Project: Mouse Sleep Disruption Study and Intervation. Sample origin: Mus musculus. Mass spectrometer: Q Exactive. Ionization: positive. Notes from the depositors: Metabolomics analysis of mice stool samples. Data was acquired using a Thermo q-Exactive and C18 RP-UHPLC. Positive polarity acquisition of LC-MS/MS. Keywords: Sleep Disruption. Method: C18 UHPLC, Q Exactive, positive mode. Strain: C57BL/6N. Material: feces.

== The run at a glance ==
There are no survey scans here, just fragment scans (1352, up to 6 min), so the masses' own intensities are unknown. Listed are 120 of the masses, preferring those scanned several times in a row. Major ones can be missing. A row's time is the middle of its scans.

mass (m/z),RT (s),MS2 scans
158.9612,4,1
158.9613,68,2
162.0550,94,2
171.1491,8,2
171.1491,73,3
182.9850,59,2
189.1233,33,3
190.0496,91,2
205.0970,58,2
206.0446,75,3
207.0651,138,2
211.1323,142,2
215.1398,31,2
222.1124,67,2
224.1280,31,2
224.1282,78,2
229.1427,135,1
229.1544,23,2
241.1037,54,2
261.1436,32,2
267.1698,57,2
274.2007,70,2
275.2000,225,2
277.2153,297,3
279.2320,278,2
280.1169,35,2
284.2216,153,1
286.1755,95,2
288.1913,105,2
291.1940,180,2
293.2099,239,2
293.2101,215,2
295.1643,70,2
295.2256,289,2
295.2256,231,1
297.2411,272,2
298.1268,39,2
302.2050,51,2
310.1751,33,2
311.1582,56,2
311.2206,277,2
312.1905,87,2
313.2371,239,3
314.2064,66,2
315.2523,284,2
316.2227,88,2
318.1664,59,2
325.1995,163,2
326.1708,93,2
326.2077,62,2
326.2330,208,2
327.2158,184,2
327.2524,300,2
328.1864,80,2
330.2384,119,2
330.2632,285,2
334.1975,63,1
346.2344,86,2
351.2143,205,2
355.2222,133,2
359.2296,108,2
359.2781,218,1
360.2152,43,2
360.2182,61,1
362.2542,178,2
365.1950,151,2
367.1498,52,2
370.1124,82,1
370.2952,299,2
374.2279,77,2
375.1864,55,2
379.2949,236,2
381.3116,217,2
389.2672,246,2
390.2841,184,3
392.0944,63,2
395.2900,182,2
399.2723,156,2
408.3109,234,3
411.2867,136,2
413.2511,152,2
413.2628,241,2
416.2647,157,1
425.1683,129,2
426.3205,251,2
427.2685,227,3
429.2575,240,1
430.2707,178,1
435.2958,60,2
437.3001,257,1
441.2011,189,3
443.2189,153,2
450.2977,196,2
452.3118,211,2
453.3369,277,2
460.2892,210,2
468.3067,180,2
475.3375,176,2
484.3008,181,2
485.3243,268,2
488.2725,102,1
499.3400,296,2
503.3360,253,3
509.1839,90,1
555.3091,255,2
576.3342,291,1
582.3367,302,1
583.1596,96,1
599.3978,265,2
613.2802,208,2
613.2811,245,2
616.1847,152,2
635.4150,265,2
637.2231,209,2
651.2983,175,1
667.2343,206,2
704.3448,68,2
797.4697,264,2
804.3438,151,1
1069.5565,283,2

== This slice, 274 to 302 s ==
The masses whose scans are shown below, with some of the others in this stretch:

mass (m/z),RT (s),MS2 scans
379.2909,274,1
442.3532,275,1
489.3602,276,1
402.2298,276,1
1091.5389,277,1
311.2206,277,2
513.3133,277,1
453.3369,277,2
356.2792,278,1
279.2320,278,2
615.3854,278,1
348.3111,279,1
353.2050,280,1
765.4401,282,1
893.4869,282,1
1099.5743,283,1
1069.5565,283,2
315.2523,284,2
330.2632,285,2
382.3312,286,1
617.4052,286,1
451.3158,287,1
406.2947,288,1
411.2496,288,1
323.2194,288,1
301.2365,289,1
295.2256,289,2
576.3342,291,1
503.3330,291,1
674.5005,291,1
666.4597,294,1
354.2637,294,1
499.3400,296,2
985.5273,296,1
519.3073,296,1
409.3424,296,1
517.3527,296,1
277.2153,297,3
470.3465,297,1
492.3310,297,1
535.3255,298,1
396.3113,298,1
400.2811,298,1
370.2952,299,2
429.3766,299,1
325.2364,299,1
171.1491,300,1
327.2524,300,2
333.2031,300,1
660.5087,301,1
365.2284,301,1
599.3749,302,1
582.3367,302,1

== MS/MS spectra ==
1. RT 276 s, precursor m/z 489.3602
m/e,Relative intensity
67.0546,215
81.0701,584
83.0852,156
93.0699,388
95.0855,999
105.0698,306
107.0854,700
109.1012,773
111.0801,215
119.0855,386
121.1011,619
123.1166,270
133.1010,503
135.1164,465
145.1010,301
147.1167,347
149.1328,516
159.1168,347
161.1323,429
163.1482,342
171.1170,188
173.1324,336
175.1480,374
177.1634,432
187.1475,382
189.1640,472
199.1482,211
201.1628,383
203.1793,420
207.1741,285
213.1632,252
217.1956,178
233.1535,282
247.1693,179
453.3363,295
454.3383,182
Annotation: Small ions: 173.1324 C13H17+, 171.1170 C13H15+, 163.1482 C12H19+, 161.1323 C12H17+, 159.1168 C12H15+, 149.1328 C11H17+, 147.1167 C11H15+, 145.1010 C11H13+, 135.1164 C10H15+, 133.1010 C10H13+, 123.1166 C9H15+, 121.1011 C9H13+, 119.0855 C9H11+, 109.1012 C8H13+, 107.0854 C8H11+, 105.0698 C8H9+, 95.0855 C7H11+, 93.0699 C7H9+, 83.0852 C6H11+, 81.0701 C6H9+, 67.0546 C5H7+.

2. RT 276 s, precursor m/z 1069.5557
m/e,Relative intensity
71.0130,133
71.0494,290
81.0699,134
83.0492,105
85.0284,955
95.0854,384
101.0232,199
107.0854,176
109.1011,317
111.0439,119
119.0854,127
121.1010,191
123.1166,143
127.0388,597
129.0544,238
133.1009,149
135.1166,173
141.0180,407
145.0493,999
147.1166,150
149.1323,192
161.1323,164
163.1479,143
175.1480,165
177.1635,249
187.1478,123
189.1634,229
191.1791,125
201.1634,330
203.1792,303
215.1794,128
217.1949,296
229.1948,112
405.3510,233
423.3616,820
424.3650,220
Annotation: [M+H]+ of C54H84O21; probably Soyasaponin bg, CC1=C(O)C(=O)CC(OC2CC(C)(C)CC3C4=CCC5C6(C)CCC(OC7OC(C(=O)O)C(O)C(O)C7OC7OC(CO)C(O)C(O)C7OC7OC(C)C(O)C(O)C7O)C(C)(CO)C6CCC5(C)C4(C)CCC23C)O1 or a near isomer. Estimated probability 0.90.
Peak assignments: 71.0130 C3H3O2+; 71.0494 C4H7O+; 81.0699 C6H9+; 83.0492 C5H7O+; 85.0284 C4H5O2+; 95.0854 C7H11+; 101.0232 C4H5O3+; 107.0854 C8H11+; 109.1011 C8H13+; 111.0439 C6H7O2+; 119.0854 C9H11+; 121.1010 C9H13+; 123.1166 C9H15+; 127.0388 C6H7O3+; 129.0544 C6H9O3+; 133.1009 C10H13+; 135.1166 C10H15+; 141.0180 C6H5O4+; 145.0493 C6H9O4+; 147.1166 C11H15+; 149.1323 C11H17+; 161.1323 C12H17+; 163.1479 C12H19+; 175.1480 C13H19+; 177.1635 C13H21+; 187.1478 C14H19+; 189.1634 C14H21+; 191.1791 C14H23+; 201.1634 C15H21+; 203.1792 C15H23+; 215.1794 C16H23+; 217.1949 C16H25+; 229.1948 C17H25+; 405.3510 C30H45+; 423.3616 C30H47O+
Chance of each structure: 21% Soyasaponin bg, CC1=C(O)C(=O)CC(OC2CC(C)(C)CC3C4=CCC5C6(C)CCC(OC7OC(C(=O)O)C(O)C(O)C7OC7OC(CO)C(O)C(O)C7OC7OC(C)C(O)C(O)C7O)C(C)(CO)C6CCC5(C)C4(C)CCC23C)O1 as [M+H]+; 3% Primulic acid, CC1OC(OC2C(OC3CCC4(C)C(CCC5(C)C4CC=C4C6CC(C)(C)CCC6(CO)C(O)CC45C)C3(C)C)OC(C(=O)O)C(OC3OC(COC4OC(CO)C(O)C(O)C4O)C(O)C(O)C3O)C2O)C(O)C(O)C1O as [M+H-2H2O]+; 76% other

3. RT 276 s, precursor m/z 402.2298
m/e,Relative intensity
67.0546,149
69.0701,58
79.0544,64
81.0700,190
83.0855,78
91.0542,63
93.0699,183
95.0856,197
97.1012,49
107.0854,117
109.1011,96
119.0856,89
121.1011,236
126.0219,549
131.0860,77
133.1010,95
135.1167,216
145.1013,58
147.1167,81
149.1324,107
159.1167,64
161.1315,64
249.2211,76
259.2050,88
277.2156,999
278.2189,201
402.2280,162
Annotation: A weak lead: FA 18:3;O amide of taurine, C20H35NO5S, [M+H]+. Estimated probability 0.62.
Peak assignments: 67.0546 C5H7+; 69.0701 C5H9+; 79.0544 C6H7+; 81.0700 C6H9+; 83.0855 C6H11+; 91.0542 C7H7+; 93.0699 C7H9+; 95.0856 C7H11+; 97.1012 C7H13+; 107.0854 C8H11+; 109.1011 C8H13+; 119.0856 C9H11+; 121.1011 C9H13+; 126.0219 C2H8NO3S+; 131.0860 C10H11+; 133.1010 C10H13+; 135.1167 C10H15+; 145.1013 C11H13+; 147.1167 C11H15+; 149.1324 C11H17+; 159.1167 C12H15+; 161.1315 C12H17+; 249.2211 C17H29O+ (C3H7NO4S lost); 259.2050 C18H27O+; 277.2156 C18H29O2+ (C2H7NO3S lost); 402.2280 C20H36NO5S+ precursor

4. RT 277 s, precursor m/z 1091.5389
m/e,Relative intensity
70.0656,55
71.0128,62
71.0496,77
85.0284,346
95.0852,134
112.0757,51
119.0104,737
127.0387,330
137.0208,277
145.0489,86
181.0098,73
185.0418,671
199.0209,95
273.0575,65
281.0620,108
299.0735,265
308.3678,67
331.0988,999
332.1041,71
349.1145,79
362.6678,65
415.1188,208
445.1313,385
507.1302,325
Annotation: [M+Na]+ of C54H84O21; probably Soyasaponin bg, CC1=C(O)C(=O)CC(OC2CC(C)(C)CC3C4=CCC5C6(C)CCC(OC7OC(C(=O)O)C(O)C(O)C7OC7OC(CO)C(O)C(O)C7OC7OC(C)C(O)C(O)C7O)C(C)(CO)C6CCC5(C)C4(C)CCC23C)O1 or a near isomer. Estimated probability 0.86.
Peak assignments: 71.0128 C3H3O2+; 71.0496 C4H7O+; 85.0284 C4H5O2+; 95.0852 C7H11+; 119.0104 C5H4NaO2+; 127.0387 C6H7O3+; 137.0208 C5H6NaO3+; 145.0489 C6H9O4+; 181.0098 C6H6NaO5+; 185.0418 C6H10NaO5+; 199.0209 C6H8NaO6+; 273.0575 C9H14NaO8+; 281.0620 C11H14NaO7+; 299.0735 C11H16NaO8+; 331.0988 C12H20NaO9+; 349.1145 C14H21O10+
Chance of each structure for C54H84O21 [M+Na]+: 46% Soyasaponin bg, CC1=C(O)C(=O)CC(OC2CC(C)(C)CC3C4=CCC5C6(C)CCC(OC7OC(C(=O)O)C(O)C(O)C7OC7OC(CO)C(O)C(O)C7OC7OC(C)C(O)C(O)C7O)C(C)(CO)C6CCC5(C)C4(C)CCC23C)O1; 54% other

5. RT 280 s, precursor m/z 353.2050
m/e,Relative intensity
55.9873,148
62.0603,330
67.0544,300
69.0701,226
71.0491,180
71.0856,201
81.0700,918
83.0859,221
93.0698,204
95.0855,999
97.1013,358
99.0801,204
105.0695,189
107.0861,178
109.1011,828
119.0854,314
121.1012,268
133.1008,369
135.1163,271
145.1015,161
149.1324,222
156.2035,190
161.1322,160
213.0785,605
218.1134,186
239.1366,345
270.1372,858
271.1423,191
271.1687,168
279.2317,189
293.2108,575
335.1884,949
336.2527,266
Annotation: Small ions: 161.1322 C12H17+, 149.1324 C11H17+, 145.1015 C11H13+, 135.1163 C10H15+, 133.1008 C10H13+, 121.1012 C9H13+, 119.0854 C9H11+, 109.1011 C8H13+, 107.0861 C8H11+, 105.0695 C8H9+, 97.1013 C7H13+, 95.0855 C7H11+, 93.0698 C7H9+, 83.0859 C6H11+, 81.0700 C6H9+, 71.0856 C5H11+, 69.0701 C5H9+, 67.0544 C5H7+, 62.0603 C2H8NO+.

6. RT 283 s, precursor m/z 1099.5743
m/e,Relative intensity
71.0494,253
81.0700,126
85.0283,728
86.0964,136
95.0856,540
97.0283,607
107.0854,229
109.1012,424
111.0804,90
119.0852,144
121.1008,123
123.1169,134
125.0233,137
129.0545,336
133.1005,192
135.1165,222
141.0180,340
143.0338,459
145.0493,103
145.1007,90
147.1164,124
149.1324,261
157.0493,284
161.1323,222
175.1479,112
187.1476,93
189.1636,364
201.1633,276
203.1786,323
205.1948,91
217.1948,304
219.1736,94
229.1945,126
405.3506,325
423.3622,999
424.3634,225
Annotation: Small ions: 161.1323 C12H17+, 149.1324 C11H17+, 147.1164 C11H15+, 145.1007 C11H13+, 135.1165 C10H15+, 133.1005 C10H13+, 123.1169 C9H15+, 121.1008 C9H13+, 119.0852 C9H11+, 109.1012 C8H13+, 107.0854 C8H11+, 95.0856 C7H11+, 86.0964 C5H12N+, 85.0283 C4H5O2+, 81.0700 C6H9+, 71.0494 C4H7O+.

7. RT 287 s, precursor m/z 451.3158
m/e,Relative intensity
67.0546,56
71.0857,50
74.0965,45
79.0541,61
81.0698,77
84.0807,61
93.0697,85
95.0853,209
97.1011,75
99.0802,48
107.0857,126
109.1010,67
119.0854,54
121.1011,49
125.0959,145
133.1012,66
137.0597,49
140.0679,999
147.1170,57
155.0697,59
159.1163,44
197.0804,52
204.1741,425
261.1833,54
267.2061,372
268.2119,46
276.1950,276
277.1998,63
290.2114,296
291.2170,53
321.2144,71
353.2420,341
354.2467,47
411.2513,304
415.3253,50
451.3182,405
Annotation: Ion formula C25H43N2O5+; adduct and structure open. This scan alone may not settle the call. Estimated probability 0.91.
Peak assignments: 67.0546 C5H7+; 71.0857 C5H11+; 74.0965 C4H12N+; 79.0541 C6H7+; 81.0698 C6H9+; 84.0807 C5H10N+; 93.0697 C7H9+; 95.0853 C7H11+; 97.1011 C7H13+; 99.0802 C6H11O+; 107.0857 C8H11+; 109.1010 C8H13+; 119.0854 C9H11+; 121.1011 C9H13+; 125.0959 C8H13O+; 133.1012 C10H13+; 137.0597 C8H9O2+; 147.1170 C11H15+; 155.0697 C8H11O3+; 159.1163 C12H15+; 197.0804 C10H13O4+; 204.1741 C14H22N+; 261.1833 C17H25O2+ (C8H18N2O3 lost); 267.2061 C15H27N2O2+ (C10H16O3 lost); 276.1950 C17H26NO2+ (C8H17NO3 lost); 290.2114 C18H28NO2+ (C7H15NO3 lost); 353.2420 C19H33N2O4+ (C6H10O lost); 451.3182 C25H43N2O5+ precursor

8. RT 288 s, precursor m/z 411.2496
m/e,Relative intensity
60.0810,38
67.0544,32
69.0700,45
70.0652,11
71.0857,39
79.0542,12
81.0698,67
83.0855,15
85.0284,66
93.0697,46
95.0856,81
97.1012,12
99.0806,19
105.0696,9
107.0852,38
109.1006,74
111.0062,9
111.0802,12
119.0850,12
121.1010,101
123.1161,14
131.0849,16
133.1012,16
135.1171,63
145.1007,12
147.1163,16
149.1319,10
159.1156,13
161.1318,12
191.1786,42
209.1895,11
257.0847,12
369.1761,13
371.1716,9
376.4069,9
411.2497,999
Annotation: Small ions: 161.1318 C12H17+, 149.1319 C11H17+, 147.1163 C11H15+, 145.1007 C11H13+, 135.1171 C10H15+, 133.1012 C10H13+, 131.0849 C10H11+, 123.1161 C9H15+, 121.1010 C9H13+, 119.0850 C9H11+, 109.1006 C8H13+, 107.0852 C8H11+, 105.0696 C8H9+, 99.0806 C6H11O+, 97.1012 C7H13+, 95.0856 C7H11+, 93.0697 C7H9+, 85.0284 C4H5O2+, 83.0855 C6H11+, 81.0698 C6H9+, 79.0542 C6H7+, 71.0857 C5H11+, 70.0652 C4H8N+, 69.0700 C5H9+, 67.0544 C5H7+, 60.0810 C3H10N+. Formula candidates: C21H35N2O6+, score 0.12.

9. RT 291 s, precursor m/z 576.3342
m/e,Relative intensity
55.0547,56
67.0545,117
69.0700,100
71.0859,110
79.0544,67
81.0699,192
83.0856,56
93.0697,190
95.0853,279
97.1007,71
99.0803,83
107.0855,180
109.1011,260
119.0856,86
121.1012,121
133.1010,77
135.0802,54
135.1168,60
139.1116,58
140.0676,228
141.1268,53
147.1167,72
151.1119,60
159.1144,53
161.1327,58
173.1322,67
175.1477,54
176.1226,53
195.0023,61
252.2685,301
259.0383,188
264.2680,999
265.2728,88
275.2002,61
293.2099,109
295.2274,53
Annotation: Small ions: 173.1322 C13H17+, 161.1327 C12H17+, 151.1119 C10H15O+, 147.1167 C11H15+, 135.1168 C10H15+, 133.1010 C10H13+, 121.1012 C9H13+, 119.0856 C9H11+, 109.1011 C8H13+, 107.0855 C8H11+, 97.1007 C7H13+, 95.0853 C7H11+, 93.0697 C7H9+, 83.0856 C6H11+, 81.0699 C6H9+, 79.0544 C6H7+, 71.0859 C5H11+, 69.0700 C5H9+, 67.0545 C5H7+, 55.0547 C4H7+. Formula candidates: C32H50NO6S+, score 0.19.

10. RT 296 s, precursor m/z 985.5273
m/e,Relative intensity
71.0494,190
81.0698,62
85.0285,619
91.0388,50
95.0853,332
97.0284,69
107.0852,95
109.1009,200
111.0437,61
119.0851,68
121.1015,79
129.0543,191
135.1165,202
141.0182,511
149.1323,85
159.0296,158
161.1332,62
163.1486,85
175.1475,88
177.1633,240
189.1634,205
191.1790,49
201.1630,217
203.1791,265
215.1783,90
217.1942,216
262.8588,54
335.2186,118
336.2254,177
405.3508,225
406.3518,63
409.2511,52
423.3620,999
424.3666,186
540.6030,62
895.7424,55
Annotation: C50H81O19+; most likely C50H80O19 as [M+H]+. No structure assigned. Estimated probability 0.89.
Peak assignments: 71.0494 C4H7O+; 81.0698 C6H9+; 85.0285 C4H5O2+; 91.0388 C3H7O3+; 95.0853 C7H11+; 97.0284 C5H5O2+; 107.0852 C8H11+; 109.1009 C8H13+; 111.0437 C6H7O2+; 119.0851 C9H11+; 121.1015 C9H13+; 129.0543 C6H9O3+; 135.1165 C10H15+; 141.0182 C6H5O4+; 149.1323 C11H17+; 159.0296 C6H7O5+; 161.1332 C12H17+; 163.1486 C12H19+; 175.1475 C13H19+; 177.1633 C13H21+; 189.1634 C14H21+; 191.1790 C14H23+; 201.1630 C15H21+; 203.1791 C15H23+; 215.1783 C16H23+; 217.1942 C16H25+; 405.3508 C30H45+; 409.2511 C30H33O+; 423.3620 C30H47O+

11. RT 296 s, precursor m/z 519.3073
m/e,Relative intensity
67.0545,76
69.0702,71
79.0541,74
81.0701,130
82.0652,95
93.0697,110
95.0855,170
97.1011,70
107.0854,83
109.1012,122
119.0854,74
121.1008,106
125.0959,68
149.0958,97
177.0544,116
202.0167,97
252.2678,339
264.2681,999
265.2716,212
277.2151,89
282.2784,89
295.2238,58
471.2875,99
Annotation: Ion formula probably C31H44NaO5+. Another ion of the same compound would help confirm this. Much of the strong signal is not assigned to this ion.

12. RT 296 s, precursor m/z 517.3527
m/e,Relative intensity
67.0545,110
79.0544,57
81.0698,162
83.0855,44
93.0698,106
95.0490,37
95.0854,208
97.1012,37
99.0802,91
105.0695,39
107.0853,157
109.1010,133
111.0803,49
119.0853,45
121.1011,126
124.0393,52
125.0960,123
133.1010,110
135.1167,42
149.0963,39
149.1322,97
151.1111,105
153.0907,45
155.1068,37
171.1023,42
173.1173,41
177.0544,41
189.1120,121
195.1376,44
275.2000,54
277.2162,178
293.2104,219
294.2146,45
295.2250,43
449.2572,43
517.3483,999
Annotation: Ion formula probably C31H49O6+. This scan alone may not settle the call. Estimated probability 0.74.
Peak assignments: 67.0545 C5H7+; 79.0544 C6H7+; 81.0698 C6H9+; 83.0855 C6H11+; 93.0698 C7H9+; 95.0490 C6H7O+; 95.0854 C7H11+; 97.1012 C7H13+; 99.0802 C6H11O+; 105.0695 C8H9+; 107.0853 C8H11+; 109.1010 C8H13+; 111.0803 C7H11O+; 119.0853 C9H11+; 121.1011 C9H13+; 125.0960 C8H13O+; 133.1010 C10H13+; 135.1167 C10H15+; 149.0963 C10H13O+; 149.1322 C11H17+; 151.1111 C10H15O+; 153.0907 C9H13O2+; 155.1068 C9H15O2+; 171.1023 C9H15O3+; 173.1173 C9H17O3+; 177.0544 C10H9O3+; 189.1120 C9H17O4+; 195.1376 C12H19O2+; 275.2000 C18H27O2+; 277.2162 C18H29O2+; 293.2104 C18H29O3+; 295.2250 C18H31O3+; 517.3483 C31H49O6+ precursor

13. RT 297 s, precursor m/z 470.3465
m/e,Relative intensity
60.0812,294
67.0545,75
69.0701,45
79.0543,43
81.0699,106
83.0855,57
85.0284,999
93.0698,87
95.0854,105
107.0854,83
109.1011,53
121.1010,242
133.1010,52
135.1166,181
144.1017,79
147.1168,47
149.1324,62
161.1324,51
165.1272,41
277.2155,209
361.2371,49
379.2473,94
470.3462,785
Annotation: Level 3: CAR 19:2;O2 | C26H47NO6 | [M+H]+.
Peak assignments: 60.0812 C3H10N+; 67.0545 C5H7+; 69.0701 C5H9+; 79.0543 C6H7+; 81.0699 C6H9+; 83.0855 C6H11+; 85.0284 C4H5O2+; 93.0698 C7H9+; 95.0854 C7H11+; 107.0854 C8H11+; 109.1011 C8H13+; 121.1010 C9H13+; 133.1010 C10H13+; 135.1166 C10H15+; 144.1017 C7H14NO2+; 147.1168 C11H15+; 149.1324 C11H17+; 161.1324 C12H17+; 165.1272 C11H17O+; 277.2155 C18H29O2+ (C8H19NO4 lost); 470.3462 C26H48NO6+ precursor

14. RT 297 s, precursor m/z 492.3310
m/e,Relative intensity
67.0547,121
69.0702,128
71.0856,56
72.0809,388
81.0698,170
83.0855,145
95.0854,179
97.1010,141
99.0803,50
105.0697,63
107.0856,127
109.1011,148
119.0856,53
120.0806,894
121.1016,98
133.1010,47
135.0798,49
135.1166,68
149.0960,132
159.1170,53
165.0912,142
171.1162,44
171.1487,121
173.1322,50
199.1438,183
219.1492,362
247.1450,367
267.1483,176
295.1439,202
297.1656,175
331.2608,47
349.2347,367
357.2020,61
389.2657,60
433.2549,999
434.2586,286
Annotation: Elutes with scan 13, and the two masses fit one molecule, C26H47NO6, as [M+H]+ there and [M+Na]+ here. From this scan alone: Small ions: 159.1170 C12H15+, 135.1166 C10H15+, 121.1016 C9H13+, 120.0806 C8H10N+, 119.0856 C9H11+, 109.1011 C8H13+, 107.0856 C8H11+, 105.0697 C8H9+, 97.1010 C7H13+, 95.0854 C7H11+, 83.0855 C6H11+, 81.0698 C6H9+, 72.0809 C4H10N+, 71.0856 C5H11+, 69.0702 C5H9+, 67.0547 C5H7+.

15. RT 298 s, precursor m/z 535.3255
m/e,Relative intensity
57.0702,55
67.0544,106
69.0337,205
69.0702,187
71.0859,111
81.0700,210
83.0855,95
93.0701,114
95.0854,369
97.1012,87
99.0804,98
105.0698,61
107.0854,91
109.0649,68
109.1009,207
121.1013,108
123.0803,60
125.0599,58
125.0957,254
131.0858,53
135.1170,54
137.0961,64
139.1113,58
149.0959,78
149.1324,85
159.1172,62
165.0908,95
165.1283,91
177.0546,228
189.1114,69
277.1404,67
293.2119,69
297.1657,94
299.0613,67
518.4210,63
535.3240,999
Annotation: Formula candidates: C30H47O8+, score 0.71. Under C30H47O8+: peaks explained: 293.2119 C18H29O3+, 189.1114 C9H17O4+, 177.0546 C10H9O3+, 165.1283 C11H17O+, 165.0908 C10H13O2+, 159.1172 C12H15+, 149.1324 C11H17+, 149.0959 C10H13O+, 139.1113 C9H15O+, 137.0961 C9H13O+, 135.1170 C10H15+, 131.0858 C10H11+, 125.0957 C8H13O+, 125.0599 C7H9O2+, 123.0803 C8H11O+, 121.1013 C9H13+, 109.1009 C8H13+, 109.0649 C7H9O+, 107.0854 C8H11+, 105.0698 C8H9+, 99.0804 C6H11O+, 97.1012 C7H13+, 95.0854 C7H11+, 93.0701 C7H9+, 83.0855 C6H11+, 81.0700 C6H9+, 71.0859 C5H11+, 69.0702 C5H9+, 69.0337 C4H5O+, 67.0544 C5H7+, 57.0702 C4H9+.

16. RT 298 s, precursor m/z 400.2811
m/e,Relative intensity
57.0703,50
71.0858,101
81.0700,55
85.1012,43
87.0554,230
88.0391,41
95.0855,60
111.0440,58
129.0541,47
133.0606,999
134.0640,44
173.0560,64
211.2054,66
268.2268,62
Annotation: [M+H]+ of C20H37N3O5; a weak lead is CCCCCCCCCCCCCC(=O)NCC(=O)NC(CC(N)=O)C(=O)O or something close to it. Estimated probability 0.67. Class: Carboxylic acids and derivatives.
Peak assignments: 57.0703 C4H9+; 71.0858 C5H11+; 81.0700 C6H9+; 85.1012 C6H13+; 87.0554 C3H7N2O+; 88.0391 C3H6NO2+; 95.0855 C7H11+; 111.0440 C6H7O2+; 129.0541 C6H9O3+; 133.0606 C4H9N2O3+; 173.0560 C6H9N2O4+; 211.2054 C14H27O+ (C6H11N3O4 lost); 268.2268 C16H30NO2+ (C4H8N2O3 lost)

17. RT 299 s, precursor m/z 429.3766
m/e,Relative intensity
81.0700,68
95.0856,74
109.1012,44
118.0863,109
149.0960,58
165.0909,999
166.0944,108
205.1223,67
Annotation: Small ions: 118.0863 C5H12NO2+, 95.0856 C7H11+, 81.0700 C6H9+.

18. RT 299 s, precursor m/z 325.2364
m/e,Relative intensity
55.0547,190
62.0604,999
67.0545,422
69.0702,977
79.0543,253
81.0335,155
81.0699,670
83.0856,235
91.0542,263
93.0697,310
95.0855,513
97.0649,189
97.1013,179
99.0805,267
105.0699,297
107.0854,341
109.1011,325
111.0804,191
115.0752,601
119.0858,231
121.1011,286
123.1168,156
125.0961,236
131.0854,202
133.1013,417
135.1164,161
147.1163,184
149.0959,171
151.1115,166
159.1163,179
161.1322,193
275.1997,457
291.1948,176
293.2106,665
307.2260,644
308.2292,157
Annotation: C19H33O4+; most likely C19H32O4 as [M+H]+. No structure assigned. Estimated probability 0.83.
Peak assignments: 55.0547 C4H7+; 67.0545 C5H7+; 69.0702 C5H9+; 79.0543 C6H7+; 81.0335 C5H5O+; 81.0699 C6H9+; 83.0856 C6H11+; 91.0542 C7H7+; 93.0697 C7H9+; 95.0855 C7H11+; 97.0649 C6H9O+; 97.1013 C7H13+; 99.0805 C6H11O+; 105.0699 C8H9+; 107.0854 C8H11+; 109.1011 C8H13+; 111.0804 C7H11O+; 115.0752 C6H11O2+; 119.0858 C9H11+; 121.1011 C9H13+; 123.1168 C9H15+; 125.0961 C8H13O+; 131.0854 C10H11+; 133.1013 C10H13+ (C9H20O4 lost); 135.1164 C10H15+ (C9H18O4 lost); 147.1163 C11H15+ (C8H18O4 lost); 149.0959 C10H13O+ (C9H20O3 lost); 151.1115 C10H15O+ (C9H18O3 lost); 159.1163 C12H15+; 161.1322 C12H17+ (C7H16O4 lost); 275.1997 C18H27O2+; 291.1948 C18H27O3+; 293.2106 C18H29O3+ (CH4O lost); 307.2260 C19H31O3+ (H2O lost)

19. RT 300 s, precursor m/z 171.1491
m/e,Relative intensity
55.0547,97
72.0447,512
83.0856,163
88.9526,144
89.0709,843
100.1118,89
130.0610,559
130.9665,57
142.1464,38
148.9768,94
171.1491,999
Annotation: C9H19N2O+; most likely C9H18N2O as [M+H]+. No structure assigned. Estimated probability 0.89.
Peak assignments: 55.0547 C4H7+ (C5H12N2O lost); 72.0447 C3H6NO+ (C6H13N lost); 83.0856 C6H11+ (C3H8N2O lost); 89.0709 C3H9N2O+ (C6H10 lost); 100.1118 C6H14N+ (C3H5NO lost); 171.1491 C9H19N2O+ precursor
Chance of each structure for C9H18N2O [M+H]+: 10% 3-Cyclohexyl-1,1-dimethylurea, CN(C)C(=O)NC1CCCCC1; 90% other

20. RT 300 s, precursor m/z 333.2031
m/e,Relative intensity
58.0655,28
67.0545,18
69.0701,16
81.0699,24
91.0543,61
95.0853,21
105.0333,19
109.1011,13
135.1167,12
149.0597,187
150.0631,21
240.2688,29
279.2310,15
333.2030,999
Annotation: Ion formula probably C18H30NaO4+. Estimated probability 0.58.
Peak assignments: 67.0545 C5H7+; 69.0701 C5H9+; 81.0699 C6H9+; 91.0543 C7H7+; 95.0853 C7H11+; 105.0333 C7H5O+; 109.1011 C8H13+; 135.1167 C10H15+ (C8H15NaO4 lost); 149.0597 C9H9O2+; 333.2030 C18H30NaO4+ precursor

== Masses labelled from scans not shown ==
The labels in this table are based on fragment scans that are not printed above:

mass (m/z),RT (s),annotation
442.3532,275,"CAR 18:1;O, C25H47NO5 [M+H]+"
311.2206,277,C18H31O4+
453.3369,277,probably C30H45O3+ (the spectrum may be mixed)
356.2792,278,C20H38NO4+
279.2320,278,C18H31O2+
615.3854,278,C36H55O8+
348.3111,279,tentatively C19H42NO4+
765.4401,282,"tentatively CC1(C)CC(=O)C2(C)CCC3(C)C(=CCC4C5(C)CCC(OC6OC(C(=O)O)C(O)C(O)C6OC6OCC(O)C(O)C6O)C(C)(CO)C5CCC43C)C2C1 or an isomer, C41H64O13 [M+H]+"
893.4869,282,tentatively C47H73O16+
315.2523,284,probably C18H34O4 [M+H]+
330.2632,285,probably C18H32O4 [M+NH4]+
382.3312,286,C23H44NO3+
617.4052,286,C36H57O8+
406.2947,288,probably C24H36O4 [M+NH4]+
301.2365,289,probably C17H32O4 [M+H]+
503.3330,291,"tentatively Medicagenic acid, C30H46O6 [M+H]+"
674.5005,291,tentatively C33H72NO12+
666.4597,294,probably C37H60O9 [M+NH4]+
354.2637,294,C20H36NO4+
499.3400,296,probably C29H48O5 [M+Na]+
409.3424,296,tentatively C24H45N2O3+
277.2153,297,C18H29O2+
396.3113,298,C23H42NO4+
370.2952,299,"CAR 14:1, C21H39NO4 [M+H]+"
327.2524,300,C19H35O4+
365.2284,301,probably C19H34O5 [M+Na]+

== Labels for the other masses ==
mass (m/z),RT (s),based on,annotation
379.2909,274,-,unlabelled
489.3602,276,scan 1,unlabelled
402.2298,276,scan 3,"tentatively FA 18:3;O amide of taurine, C20H35NO5S [M+H]+"
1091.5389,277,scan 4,"likely Soyasaponin bg or an isomer, C54H84O21 [M+Na]+"
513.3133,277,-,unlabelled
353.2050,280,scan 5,unlabelled
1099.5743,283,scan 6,unlabelled
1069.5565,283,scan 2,"likely Soyasaponin bg or an isomer, C54H84O21 [M+H]+"
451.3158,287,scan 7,probably C25H43N2O5+
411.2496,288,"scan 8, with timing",probably [M+Na]+ of the molecule that gives 406.2947 (C24H36O4)
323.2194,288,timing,probably [M+Na]+ of the molecule that gives 301.2365 (C17H32O4)
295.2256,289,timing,probably [M+H-H2O]+ of the molecule that gives 330.2632 (C18H32O4)
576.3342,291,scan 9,unlabelled
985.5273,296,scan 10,probably C50H80O19 [M+H]+
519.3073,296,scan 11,tentatively C31H44NaO5+ (the spectrum may be mixed)
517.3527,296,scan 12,tentatively C31H49O6+
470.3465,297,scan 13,"CAR 19:2;O2, C26H47NO6 [M+H]+"
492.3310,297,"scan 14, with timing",probably [M+Na]+ of the molecule that gives 470.3465 (CAR 19:2;O2)
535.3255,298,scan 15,unlabelled
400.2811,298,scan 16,"tentatively CCCCCCCCCCCCCC(=O)NCC(=O)NC(CC(N)=O)C(=O)O or an isomer, C20H37N3O5 [M+H]+"
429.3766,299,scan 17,unlabelled
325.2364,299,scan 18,probably C19H32O4 [M+H]+
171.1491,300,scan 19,probably C9H18N2O [M+H]+
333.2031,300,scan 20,tentatively C18H30NaO4+
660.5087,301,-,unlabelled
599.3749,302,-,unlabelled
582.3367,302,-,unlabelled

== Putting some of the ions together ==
- At 285 s, 2 masses probably come from one molecule, C18H32O4: 330.2632 [M+NH4]+ and 295.2256 [M+H-H2O]+.
- At 288 s, 2 masses probably come from one molecule, C24H36O4: 406.2947 [M+NH4]+ and 411.2496 [M+Na]+.
- At 289 s, 2 masses probably come from one molecule, C17H32O4: 301.2365 [M+H]+ and 323.2194 [M+Na]+.
- At 297 s, 2 masses probably come from one molecule, CAR 19:2;O2 (C26H47NO6): 470.3465 [M+H]+ and 492.3310 [M+Na]+.